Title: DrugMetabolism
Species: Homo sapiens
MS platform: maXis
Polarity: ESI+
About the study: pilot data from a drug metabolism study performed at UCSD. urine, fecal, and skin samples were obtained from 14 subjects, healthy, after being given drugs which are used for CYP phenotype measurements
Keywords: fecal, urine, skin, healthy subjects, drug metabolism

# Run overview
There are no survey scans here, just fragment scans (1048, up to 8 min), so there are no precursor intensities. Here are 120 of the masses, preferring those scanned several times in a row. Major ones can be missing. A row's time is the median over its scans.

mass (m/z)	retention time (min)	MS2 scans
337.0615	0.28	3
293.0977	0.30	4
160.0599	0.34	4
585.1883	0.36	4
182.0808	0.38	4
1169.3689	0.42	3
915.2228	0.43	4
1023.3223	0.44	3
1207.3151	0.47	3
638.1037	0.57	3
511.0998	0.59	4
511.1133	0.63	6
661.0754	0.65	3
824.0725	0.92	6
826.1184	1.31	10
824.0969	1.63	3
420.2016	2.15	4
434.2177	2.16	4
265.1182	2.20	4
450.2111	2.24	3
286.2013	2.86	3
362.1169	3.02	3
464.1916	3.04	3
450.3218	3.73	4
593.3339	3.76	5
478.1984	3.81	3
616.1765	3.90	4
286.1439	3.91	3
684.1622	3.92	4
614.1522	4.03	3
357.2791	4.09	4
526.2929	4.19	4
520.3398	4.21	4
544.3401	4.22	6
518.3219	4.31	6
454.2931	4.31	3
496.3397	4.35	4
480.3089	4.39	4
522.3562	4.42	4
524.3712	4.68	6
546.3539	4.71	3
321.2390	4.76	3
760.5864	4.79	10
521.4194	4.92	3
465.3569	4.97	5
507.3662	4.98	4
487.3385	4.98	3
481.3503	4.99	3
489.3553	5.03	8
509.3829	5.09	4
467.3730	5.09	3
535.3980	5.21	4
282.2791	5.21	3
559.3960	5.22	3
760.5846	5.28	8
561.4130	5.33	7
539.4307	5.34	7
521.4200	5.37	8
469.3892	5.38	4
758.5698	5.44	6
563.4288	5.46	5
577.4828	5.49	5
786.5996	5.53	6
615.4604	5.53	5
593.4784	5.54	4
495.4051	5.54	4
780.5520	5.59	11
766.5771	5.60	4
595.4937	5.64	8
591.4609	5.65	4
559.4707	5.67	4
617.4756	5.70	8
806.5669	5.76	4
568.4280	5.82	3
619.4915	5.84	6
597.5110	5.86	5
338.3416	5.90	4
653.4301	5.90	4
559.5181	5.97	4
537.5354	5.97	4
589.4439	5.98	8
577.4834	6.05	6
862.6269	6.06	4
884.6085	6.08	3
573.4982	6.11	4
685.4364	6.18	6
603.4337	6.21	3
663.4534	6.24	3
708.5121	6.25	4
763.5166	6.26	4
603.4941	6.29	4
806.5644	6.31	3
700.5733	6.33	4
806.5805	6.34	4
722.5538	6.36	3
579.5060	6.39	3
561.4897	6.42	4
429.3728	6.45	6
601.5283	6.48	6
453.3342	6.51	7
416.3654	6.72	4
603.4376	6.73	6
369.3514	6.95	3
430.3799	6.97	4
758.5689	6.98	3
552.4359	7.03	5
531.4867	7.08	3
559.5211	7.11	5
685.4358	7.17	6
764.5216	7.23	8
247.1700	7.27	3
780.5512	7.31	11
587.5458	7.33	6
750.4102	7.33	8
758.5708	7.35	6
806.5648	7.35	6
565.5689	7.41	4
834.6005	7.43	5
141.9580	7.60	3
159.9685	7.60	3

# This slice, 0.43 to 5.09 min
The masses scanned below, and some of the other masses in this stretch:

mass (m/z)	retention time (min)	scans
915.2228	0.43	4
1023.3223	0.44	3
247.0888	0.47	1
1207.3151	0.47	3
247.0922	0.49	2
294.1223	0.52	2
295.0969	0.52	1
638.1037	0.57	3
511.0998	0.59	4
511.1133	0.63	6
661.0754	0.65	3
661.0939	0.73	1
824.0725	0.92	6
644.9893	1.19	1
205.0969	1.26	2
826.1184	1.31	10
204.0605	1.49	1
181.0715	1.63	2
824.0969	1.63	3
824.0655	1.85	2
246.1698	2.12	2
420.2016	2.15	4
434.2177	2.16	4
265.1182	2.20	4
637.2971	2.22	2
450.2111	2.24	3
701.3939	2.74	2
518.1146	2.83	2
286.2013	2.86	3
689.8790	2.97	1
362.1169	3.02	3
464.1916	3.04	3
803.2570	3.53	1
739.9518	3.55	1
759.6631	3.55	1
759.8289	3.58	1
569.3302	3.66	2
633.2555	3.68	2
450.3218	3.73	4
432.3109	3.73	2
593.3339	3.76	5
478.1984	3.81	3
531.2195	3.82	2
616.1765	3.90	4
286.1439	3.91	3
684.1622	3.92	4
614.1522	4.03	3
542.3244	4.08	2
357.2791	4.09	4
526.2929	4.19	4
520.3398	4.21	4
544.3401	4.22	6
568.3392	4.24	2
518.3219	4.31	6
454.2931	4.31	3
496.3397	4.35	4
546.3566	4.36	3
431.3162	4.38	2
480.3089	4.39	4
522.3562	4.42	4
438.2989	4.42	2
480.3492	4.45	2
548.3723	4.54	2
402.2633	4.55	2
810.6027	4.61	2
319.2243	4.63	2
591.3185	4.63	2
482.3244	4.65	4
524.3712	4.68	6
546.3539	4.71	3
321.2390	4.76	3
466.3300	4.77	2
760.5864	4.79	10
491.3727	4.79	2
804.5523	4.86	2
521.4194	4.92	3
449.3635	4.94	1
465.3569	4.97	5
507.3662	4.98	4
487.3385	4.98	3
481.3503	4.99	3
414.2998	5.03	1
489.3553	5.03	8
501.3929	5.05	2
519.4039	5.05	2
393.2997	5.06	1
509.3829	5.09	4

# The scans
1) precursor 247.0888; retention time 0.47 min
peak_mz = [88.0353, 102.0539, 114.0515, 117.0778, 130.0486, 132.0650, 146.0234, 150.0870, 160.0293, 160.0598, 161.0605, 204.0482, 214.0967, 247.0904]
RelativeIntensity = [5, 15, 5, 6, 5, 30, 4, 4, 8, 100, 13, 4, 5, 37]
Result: Small ions: 132.0650 C5H10NO3+, 102.0539 C4H8NO2+.

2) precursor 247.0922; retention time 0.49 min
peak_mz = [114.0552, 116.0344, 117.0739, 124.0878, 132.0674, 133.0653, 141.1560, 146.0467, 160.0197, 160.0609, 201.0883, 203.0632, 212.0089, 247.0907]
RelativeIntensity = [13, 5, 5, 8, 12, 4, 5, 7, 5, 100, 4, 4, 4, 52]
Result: The ion is C9H15N2O6+. This scan alone may not settle the call.

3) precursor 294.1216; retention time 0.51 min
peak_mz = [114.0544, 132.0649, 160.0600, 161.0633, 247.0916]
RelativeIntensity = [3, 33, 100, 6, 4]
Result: Small ions: 160.0600 C6H10NO4+, 132.0649 C5H10NO3+.

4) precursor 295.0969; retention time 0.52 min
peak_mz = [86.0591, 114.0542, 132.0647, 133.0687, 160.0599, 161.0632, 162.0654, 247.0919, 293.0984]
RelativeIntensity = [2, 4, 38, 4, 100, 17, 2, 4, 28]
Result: Small ions: 160.0599 C6H10NO4+, 132.0647 C5H10NO3+.

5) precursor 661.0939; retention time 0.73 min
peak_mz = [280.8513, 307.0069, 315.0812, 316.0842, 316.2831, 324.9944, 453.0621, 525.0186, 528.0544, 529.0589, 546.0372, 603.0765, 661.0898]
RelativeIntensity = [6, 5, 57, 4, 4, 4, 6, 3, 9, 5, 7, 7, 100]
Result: Ranked ion formulas (unconfirmed): C32H25N2O10S2+, score 0.11.

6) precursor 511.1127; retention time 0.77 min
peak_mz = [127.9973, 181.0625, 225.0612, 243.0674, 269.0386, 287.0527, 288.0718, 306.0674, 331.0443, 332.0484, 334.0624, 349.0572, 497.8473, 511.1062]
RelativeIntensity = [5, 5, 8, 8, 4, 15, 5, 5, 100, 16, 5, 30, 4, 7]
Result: Ranked ion formulas (unconfirmed): C20H23N4O10S+, score 0.14.

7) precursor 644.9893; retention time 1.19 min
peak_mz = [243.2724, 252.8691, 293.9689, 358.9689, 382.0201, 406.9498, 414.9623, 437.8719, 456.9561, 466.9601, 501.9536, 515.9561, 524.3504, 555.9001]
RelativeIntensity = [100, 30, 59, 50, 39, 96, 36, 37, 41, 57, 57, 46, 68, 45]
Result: Likely inorganic or metal-containing ion. Estimated probability 0.65.

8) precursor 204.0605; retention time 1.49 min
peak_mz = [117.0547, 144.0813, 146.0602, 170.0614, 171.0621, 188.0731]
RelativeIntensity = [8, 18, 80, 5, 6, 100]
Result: Probably not a sample metabolite as such: calcium adduct ion, CaC6H16N2OS+. Estimated probability 0.54.

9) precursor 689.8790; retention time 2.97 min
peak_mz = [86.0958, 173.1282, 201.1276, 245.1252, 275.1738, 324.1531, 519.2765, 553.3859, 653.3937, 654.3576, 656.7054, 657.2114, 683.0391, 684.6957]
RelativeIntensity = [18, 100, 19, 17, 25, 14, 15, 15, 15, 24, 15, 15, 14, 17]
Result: Small ions: 173.1282 C8H17N2O2+, 86.0958 C5H12N+. Often a marker: 86.0958 (leucine or isoleucine immonium); isomers are possible.

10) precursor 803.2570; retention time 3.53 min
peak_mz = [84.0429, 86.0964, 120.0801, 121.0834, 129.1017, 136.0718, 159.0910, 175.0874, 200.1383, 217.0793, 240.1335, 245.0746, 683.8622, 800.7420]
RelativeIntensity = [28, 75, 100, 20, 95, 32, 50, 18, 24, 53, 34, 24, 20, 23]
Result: Small ions: 159.0910 C10H11N2+, 129.1017 C6H13N2O+, 120.0801 C8H10N+, 86.0964 C5H12N+. Often a marker: 159.0910 (tryptophan immonium), 120.0801 (phenylalanine immonium), 86.0964 (leucine or isoleucine immonium); isomers are possible.

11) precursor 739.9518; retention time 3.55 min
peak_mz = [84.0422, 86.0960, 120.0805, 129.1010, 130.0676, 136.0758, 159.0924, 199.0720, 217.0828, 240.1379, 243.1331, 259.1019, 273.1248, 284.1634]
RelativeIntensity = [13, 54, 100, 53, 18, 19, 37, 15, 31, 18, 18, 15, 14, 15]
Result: Small ions: 136.0758 C8H10NO+, 120.0805 C8H10N+, 86.0960 C5H12N+. Often a marker: 136.0758 (tyrosine immonium), 120.0805 (phenylalanine immonium), 86.0960 (leucine or isoleucine immonium); isomers are possible.

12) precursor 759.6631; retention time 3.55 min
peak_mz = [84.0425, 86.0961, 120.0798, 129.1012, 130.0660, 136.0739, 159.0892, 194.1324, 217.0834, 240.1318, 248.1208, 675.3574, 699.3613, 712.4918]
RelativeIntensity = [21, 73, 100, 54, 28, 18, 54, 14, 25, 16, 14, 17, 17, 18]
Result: Small ions: 120.0798 C8H10N+, 86.0961 C5H12N+. Often a marker: 120.0798 (phenylalanine immonium), 86.0961 (leucine or isoleucine immonium); isomers are possible.

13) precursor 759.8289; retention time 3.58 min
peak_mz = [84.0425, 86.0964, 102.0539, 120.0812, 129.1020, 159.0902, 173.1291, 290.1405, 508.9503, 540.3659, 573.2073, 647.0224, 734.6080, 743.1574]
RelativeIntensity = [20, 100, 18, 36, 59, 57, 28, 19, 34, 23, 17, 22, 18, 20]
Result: Small ions: 129.1020 C6H13N2O+, 102.0539 C4H8NO2+, 86.0964 C5H12N+. Often a marker: 86.0964 (leucine or isoleucine immonium); isomers are possible.

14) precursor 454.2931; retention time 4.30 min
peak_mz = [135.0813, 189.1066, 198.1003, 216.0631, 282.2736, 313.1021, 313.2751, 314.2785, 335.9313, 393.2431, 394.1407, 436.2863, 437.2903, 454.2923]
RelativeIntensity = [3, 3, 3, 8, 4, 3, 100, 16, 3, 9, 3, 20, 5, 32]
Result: The ion is C21H45NO7P+. This scan alone may not settle the call.

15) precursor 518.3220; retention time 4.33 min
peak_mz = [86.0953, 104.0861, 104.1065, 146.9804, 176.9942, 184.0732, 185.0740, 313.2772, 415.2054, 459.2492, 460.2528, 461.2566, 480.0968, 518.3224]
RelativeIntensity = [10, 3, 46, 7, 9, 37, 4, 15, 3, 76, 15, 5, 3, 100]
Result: The ion is C24H50NNaO7P+. This scan alone may not settle the call.

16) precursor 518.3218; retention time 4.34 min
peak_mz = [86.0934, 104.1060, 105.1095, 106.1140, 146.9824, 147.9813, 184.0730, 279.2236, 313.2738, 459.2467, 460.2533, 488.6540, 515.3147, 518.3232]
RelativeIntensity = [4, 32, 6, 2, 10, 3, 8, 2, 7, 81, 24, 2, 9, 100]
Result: Mass differences fit C3H9N to 459.2467. Small ions: 104.1060 C5H14NO+. Often a marker: 104.1060 (choline); isomers are possible. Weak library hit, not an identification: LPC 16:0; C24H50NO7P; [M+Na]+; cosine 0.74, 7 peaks.

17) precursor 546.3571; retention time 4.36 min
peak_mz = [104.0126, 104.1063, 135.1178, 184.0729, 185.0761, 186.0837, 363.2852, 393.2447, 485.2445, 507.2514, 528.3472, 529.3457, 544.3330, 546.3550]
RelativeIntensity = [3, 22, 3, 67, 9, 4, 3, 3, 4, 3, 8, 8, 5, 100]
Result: The ion is C28H53NO7P+. This scan alone may not settle the call. Estimated probability 0.92.
Fragment ions: m/z 104.1063 C5H14NO+; m/z 184.0729 C5H15NO4P+; m/z 546.3550 C28H53NO7P+ precursor

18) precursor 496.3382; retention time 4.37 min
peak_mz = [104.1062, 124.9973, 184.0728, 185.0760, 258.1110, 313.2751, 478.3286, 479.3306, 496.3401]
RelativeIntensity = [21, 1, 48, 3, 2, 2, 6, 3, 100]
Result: Level 3: LPC 16:0 | C24H50NO7P | [M+H]+. The spectrum gives chain length, not branching or attachment site.
Fragment ions: m/z 104.1062 C5H14NO+; m/z 184.0728 C5H15NO4P+; m/z 478.3286 C24H49NO6P+ loss of H2O; m/z 496.3401 C24H51NO7P+ precursor

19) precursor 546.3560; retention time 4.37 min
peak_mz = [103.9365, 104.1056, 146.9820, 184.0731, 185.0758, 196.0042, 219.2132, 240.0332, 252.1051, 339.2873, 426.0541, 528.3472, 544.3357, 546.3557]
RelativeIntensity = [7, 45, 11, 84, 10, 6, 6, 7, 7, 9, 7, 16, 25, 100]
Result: Probably LPC 20:3, C28H52NO7P, as [M+H]+. Estimated probability 0.74.
Fragment ions: m/z 104.1056 C5H14NO+; m/z 184.0731 C5H15NO4P+; m/z 339.2873 C21H39O3+; m/z 546.3557 C28H53NO7P+ precursor

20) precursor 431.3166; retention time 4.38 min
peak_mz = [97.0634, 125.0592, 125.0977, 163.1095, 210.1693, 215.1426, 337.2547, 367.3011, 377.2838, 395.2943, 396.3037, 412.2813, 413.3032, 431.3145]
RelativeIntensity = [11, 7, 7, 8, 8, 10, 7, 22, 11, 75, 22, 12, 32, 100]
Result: Ion formula probably C27H43O4+. Estimated probability 0.80.
Fragment ions: m/z 97.0634 C6H9O+; m/z 125.0592 C7H9O2+; m/z 215.1426 C15H19O+; m/z 377.2838 C27H37O+ loss of 3 H2O; m/z 395.2943 C27H39O2+ loss of 2 H2O; m/z 413.3032 C27H41O3+ loss of H2O; m/z 431.3145 C27H43O4+ precursor

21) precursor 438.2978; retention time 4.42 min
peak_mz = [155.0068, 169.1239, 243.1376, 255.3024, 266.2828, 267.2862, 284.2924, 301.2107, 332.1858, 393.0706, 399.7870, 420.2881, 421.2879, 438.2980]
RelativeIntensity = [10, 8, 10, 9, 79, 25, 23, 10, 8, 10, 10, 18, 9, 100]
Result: A weak lead: LPE O-16:1, C21H44NO6P, [M+H]+.

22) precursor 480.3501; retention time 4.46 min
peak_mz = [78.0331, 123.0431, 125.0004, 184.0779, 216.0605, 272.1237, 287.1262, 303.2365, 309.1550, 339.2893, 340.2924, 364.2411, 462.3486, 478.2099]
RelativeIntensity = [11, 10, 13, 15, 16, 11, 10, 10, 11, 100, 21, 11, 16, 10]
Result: Small ions: 78.0331 C5H4N+.

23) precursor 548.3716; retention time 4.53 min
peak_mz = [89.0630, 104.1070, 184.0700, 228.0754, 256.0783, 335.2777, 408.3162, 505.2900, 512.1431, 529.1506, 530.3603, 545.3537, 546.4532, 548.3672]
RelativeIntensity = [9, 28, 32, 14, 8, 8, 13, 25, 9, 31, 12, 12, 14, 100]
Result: Ion formula probably C28H55NO7P+.

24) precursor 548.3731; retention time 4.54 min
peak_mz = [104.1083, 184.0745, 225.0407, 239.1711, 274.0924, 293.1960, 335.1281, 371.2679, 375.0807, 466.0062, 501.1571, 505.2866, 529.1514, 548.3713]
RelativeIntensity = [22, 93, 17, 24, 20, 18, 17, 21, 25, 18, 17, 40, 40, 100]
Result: Ion formula probably C28H55NO7P+. This scan alone may not settle the call.

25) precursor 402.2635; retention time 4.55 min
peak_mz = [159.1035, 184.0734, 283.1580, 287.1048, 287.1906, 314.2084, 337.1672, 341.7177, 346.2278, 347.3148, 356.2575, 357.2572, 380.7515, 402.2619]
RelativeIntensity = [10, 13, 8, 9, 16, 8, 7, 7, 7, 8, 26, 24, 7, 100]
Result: Mass differences fit CH2O2 to 356.2575.

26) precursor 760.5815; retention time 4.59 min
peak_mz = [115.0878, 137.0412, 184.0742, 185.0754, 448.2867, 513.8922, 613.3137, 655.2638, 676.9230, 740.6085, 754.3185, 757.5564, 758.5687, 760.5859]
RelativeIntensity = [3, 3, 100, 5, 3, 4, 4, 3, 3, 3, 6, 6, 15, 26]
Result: Probably PC 34:1, C42H82NO8P, as [M+H]+. Estimated probability 0.74.

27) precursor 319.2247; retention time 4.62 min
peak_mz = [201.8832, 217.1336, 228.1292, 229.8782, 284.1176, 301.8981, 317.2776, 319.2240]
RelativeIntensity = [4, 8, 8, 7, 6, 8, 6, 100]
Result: Ion formula probably C18H32NaO3+. This scan alone may not settle the call.

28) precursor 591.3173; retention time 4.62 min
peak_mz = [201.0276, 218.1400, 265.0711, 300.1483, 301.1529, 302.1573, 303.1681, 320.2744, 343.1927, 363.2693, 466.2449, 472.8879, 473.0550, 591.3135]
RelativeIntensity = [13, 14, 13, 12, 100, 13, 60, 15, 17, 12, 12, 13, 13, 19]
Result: Ion formula probably C33H43N4O6+. Estimated probability 0.57.
Fragment ions: m/z 218.1400 C13H18N2O+•; m/z 265.0711 C14H9N4O2+; m/z 300.1483 C20H18N3+; m/z 301.1529 C17H21N2O3+; m/z 303.1681 C17H23N2O3+; m/z 343.1927 C24H25NO+•; m/z 466.2449 C27H34N2O5+•; m/z 591.3135 C33H43N4O6+ precursor

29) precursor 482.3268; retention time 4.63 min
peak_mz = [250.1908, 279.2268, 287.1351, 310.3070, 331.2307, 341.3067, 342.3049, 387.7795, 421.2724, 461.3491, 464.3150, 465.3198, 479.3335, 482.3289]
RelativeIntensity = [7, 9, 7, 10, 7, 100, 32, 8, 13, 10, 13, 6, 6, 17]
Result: Mass differences fit H2O to 464.3150, C2H8NO4P to 341.3067.

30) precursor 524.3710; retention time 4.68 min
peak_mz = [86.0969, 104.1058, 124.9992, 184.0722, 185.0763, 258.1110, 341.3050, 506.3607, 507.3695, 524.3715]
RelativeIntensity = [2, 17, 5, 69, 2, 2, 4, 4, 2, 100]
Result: LPC 18:0, C26H54NO7P, [M+H]+; lysophosphatidylcholine by its class-specific fragments. Branching and the place of the chain on the backbone are not determined.
Fragment ions: m/z 104.1058 C5H14NO+; m/z 124.9992 C2H6O4P+; m/z 184.0722 C5H15NO4P+; m/z 341.3050 C21H41O3+ loss of C5H14NO4P; m/z 524.3715 C26H55NO7P+ precursor

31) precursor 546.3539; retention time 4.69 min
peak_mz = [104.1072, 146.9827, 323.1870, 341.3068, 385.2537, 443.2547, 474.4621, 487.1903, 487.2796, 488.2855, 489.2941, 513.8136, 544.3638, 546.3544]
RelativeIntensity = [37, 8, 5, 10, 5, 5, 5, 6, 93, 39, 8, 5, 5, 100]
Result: Comes out with scan 30, and together they fit one molecule, C26H54NO7P, as [M+H]+ there and [M+Na]+ here. From this scan alone: Mass differences fit C3H9N to 487.2796. Small ions: 104.1072 C5H14NO+. Often a marker: 104.1072 (choline); isomers are possible. Ranked ion formulas (unconfirmed): C30H48N3O6+, score 0.11.

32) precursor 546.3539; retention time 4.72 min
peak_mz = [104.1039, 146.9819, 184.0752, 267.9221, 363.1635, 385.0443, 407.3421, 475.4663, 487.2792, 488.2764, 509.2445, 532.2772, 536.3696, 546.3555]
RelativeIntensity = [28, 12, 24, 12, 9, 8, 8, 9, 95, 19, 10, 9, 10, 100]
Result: Appears at about the same time as scan 30, and together they fit one molecule, C26H54NO7P, as [M+H]+ there and [M+Na]+ here. From this scan alone: Mass differences fit C3H9N to 487.2792. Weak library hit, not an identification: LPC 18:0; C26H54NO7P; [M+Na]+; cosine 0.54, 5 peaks.

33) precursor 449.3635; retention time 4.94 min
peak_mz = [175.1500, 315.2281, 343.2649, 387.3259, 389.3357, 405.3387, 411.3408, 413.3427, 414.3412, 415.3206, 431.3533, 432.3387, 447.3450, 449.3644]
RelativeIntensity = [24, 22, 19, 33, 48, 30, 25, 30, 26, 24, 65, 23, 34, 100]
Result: Unknown.

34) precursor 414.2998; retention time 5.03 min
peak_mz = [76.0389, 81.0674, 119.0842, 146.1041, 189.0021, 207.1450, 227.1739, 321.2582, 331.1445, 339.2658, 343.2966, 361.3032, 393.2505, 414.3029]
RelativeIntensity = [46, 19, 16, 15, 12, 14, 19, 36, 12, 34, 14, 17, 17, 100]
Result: Mass differences fit C2H5NO2 to 339.2658. Small ions: 76.0389 C2H6NO2+.

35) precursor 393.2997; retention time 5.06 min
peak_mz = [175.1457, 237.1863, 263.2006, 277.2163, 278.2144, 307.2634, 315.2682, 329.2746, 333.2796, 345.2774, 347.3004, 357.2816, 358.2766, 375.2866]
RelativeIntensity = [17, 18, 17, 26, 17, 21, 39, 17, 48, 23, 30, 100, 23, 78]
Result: Ion formula probably C24H41O4+.

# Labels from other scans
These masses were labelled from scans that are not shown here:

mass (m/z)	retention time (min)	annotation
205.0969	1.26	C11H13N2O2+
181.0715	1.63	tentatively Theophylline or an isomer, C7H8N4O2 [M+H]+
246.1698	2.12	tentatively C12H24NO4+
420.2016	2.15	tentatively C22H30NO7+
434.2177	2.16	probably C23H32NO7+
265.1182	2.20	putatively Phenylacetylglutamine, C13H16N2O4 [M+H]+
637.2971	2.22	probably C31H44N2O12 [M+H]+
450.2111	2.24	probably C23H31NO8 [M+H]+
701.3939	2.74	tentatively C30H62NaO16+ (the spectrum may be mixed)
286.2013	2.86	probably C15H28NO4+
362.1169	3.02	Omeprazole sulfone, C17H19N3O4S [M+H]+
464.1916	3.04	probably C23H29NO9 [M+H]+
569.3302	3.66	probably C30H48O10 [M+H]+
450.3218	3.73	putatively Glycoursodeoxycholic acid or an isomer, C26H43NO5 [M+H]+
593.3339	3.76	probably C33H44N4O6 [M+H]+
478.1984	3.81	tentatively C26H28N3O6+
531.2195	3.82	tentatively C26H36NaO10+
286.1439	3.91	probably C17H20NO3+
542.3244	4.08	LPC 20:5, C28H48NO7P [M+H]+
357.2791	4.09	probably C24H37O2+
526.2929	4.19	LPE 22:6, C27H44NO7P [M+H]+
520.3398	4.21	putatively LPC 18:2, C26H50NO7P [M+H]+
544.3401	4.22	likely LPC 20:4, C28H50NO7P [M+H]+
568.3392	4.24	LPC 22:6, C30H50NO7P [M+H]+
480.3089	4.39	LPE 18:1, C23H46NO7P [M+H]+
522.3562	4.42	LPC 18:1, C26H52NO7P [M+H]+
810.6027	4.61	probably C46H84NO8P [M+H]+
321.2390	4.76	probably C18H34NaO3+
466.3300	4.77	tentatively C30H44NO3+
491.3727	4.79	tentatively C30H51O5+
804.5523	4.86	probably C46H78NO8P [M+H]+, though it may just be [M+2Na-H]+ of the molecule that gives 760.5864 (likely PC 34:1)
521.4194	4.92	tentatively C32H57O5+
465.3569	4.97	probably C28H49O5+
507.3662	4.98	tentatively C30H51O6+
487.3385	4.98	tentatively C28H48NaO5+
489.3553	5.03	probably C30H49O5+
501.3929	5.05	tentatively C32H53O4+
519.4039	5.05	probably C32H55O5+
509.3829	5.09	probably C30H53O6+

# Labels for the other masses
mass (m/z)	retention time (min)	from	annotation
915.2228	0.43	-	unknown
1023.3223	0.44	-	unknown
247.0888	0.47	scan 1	unknown
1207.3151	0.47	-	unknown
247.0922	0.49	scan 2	probably C9H15N2O6+
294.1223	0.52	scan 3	unknown
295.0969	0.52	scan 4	unknown
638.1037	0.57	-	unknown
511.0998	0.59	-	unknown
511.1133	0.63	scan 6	unknown
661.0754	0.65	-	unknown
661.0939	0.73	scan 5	unknown
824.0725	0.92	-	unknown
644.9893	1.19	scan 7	probably an inorganic or metal-containing ion
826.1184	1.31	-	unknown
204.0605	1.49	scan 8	probably a calcium adduct ion
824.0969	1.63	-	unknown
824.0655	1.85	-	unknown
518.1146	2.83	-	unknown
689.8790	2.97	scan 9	unknown
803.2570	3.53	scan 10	unknown
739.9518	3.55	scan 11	unknown
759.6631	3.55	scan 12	unknown
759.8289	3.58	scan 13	unknown
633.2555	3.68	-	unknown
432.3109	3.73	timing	probably [M+H-H2O]+ of the molecule that gives 450.3218 (putatively Glycoursodeoxycholic acid or an isomer)
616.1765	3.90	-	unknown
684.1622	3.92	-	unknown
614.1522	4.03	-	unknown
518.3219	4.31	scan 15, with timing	probably [M+Na]+ of the molecule that gives 496.3397 (LPC 16:0)
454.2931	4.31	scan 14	probably C21H45NO7P+
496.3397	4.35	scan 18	LPC 16:0, C24H50NO7P [M+H]+
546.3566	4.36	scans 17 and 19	likely LPC 20:3, C28H52NO7P [M+H]+
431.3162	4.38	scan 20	tentatively C27H43O4+
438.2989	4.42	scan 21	tentatively LPE O-16:1, C21H44NO6P [M+H]+
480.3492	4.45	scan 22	unknown
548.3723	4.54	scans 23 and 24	tentatively C28H55NO7P+
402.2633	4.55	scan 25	unknown
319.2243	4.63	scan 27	tentatively C18H32NaO3+
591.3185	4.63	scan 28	tentatively C33H43N4O6+
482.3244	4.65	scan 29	unknown
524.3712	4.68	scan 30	LPC 18:0, C26H54NO7P [M+H]+
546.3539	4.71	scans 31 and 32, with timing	probably [M+Na]+ of the molecule that gives 524.3712 (LPC 18:0)
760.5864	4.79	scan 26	likely PC 34:1, C42H82NO8P [M+H]+
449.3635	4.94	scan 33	unknown
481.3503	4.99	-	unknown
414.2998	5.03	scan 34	unknown
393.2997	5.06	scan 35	tentatively C24H41O4+

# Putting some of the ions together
- At 3.73 min, 2 masses probably come from one molecule, putatively Glycoursodeoxycholic acid or an isomer (C26H43NO5): 450.3218 [M+H]+ and 432.3109 [M+H-H2O]+.
- At 4.35 min, 2 masses probably come from one molecule, LPC 16:0 (C24H50NO7P): 496.3397 [M+H]+ and 518.3219 [M+Na]+.
- At 4.68 min, 2 masses probably come from one molecule, LPC 18:0 (C26H54NO7P): 524.3712 [M+H]+ and 546.3539 [M+Na]+.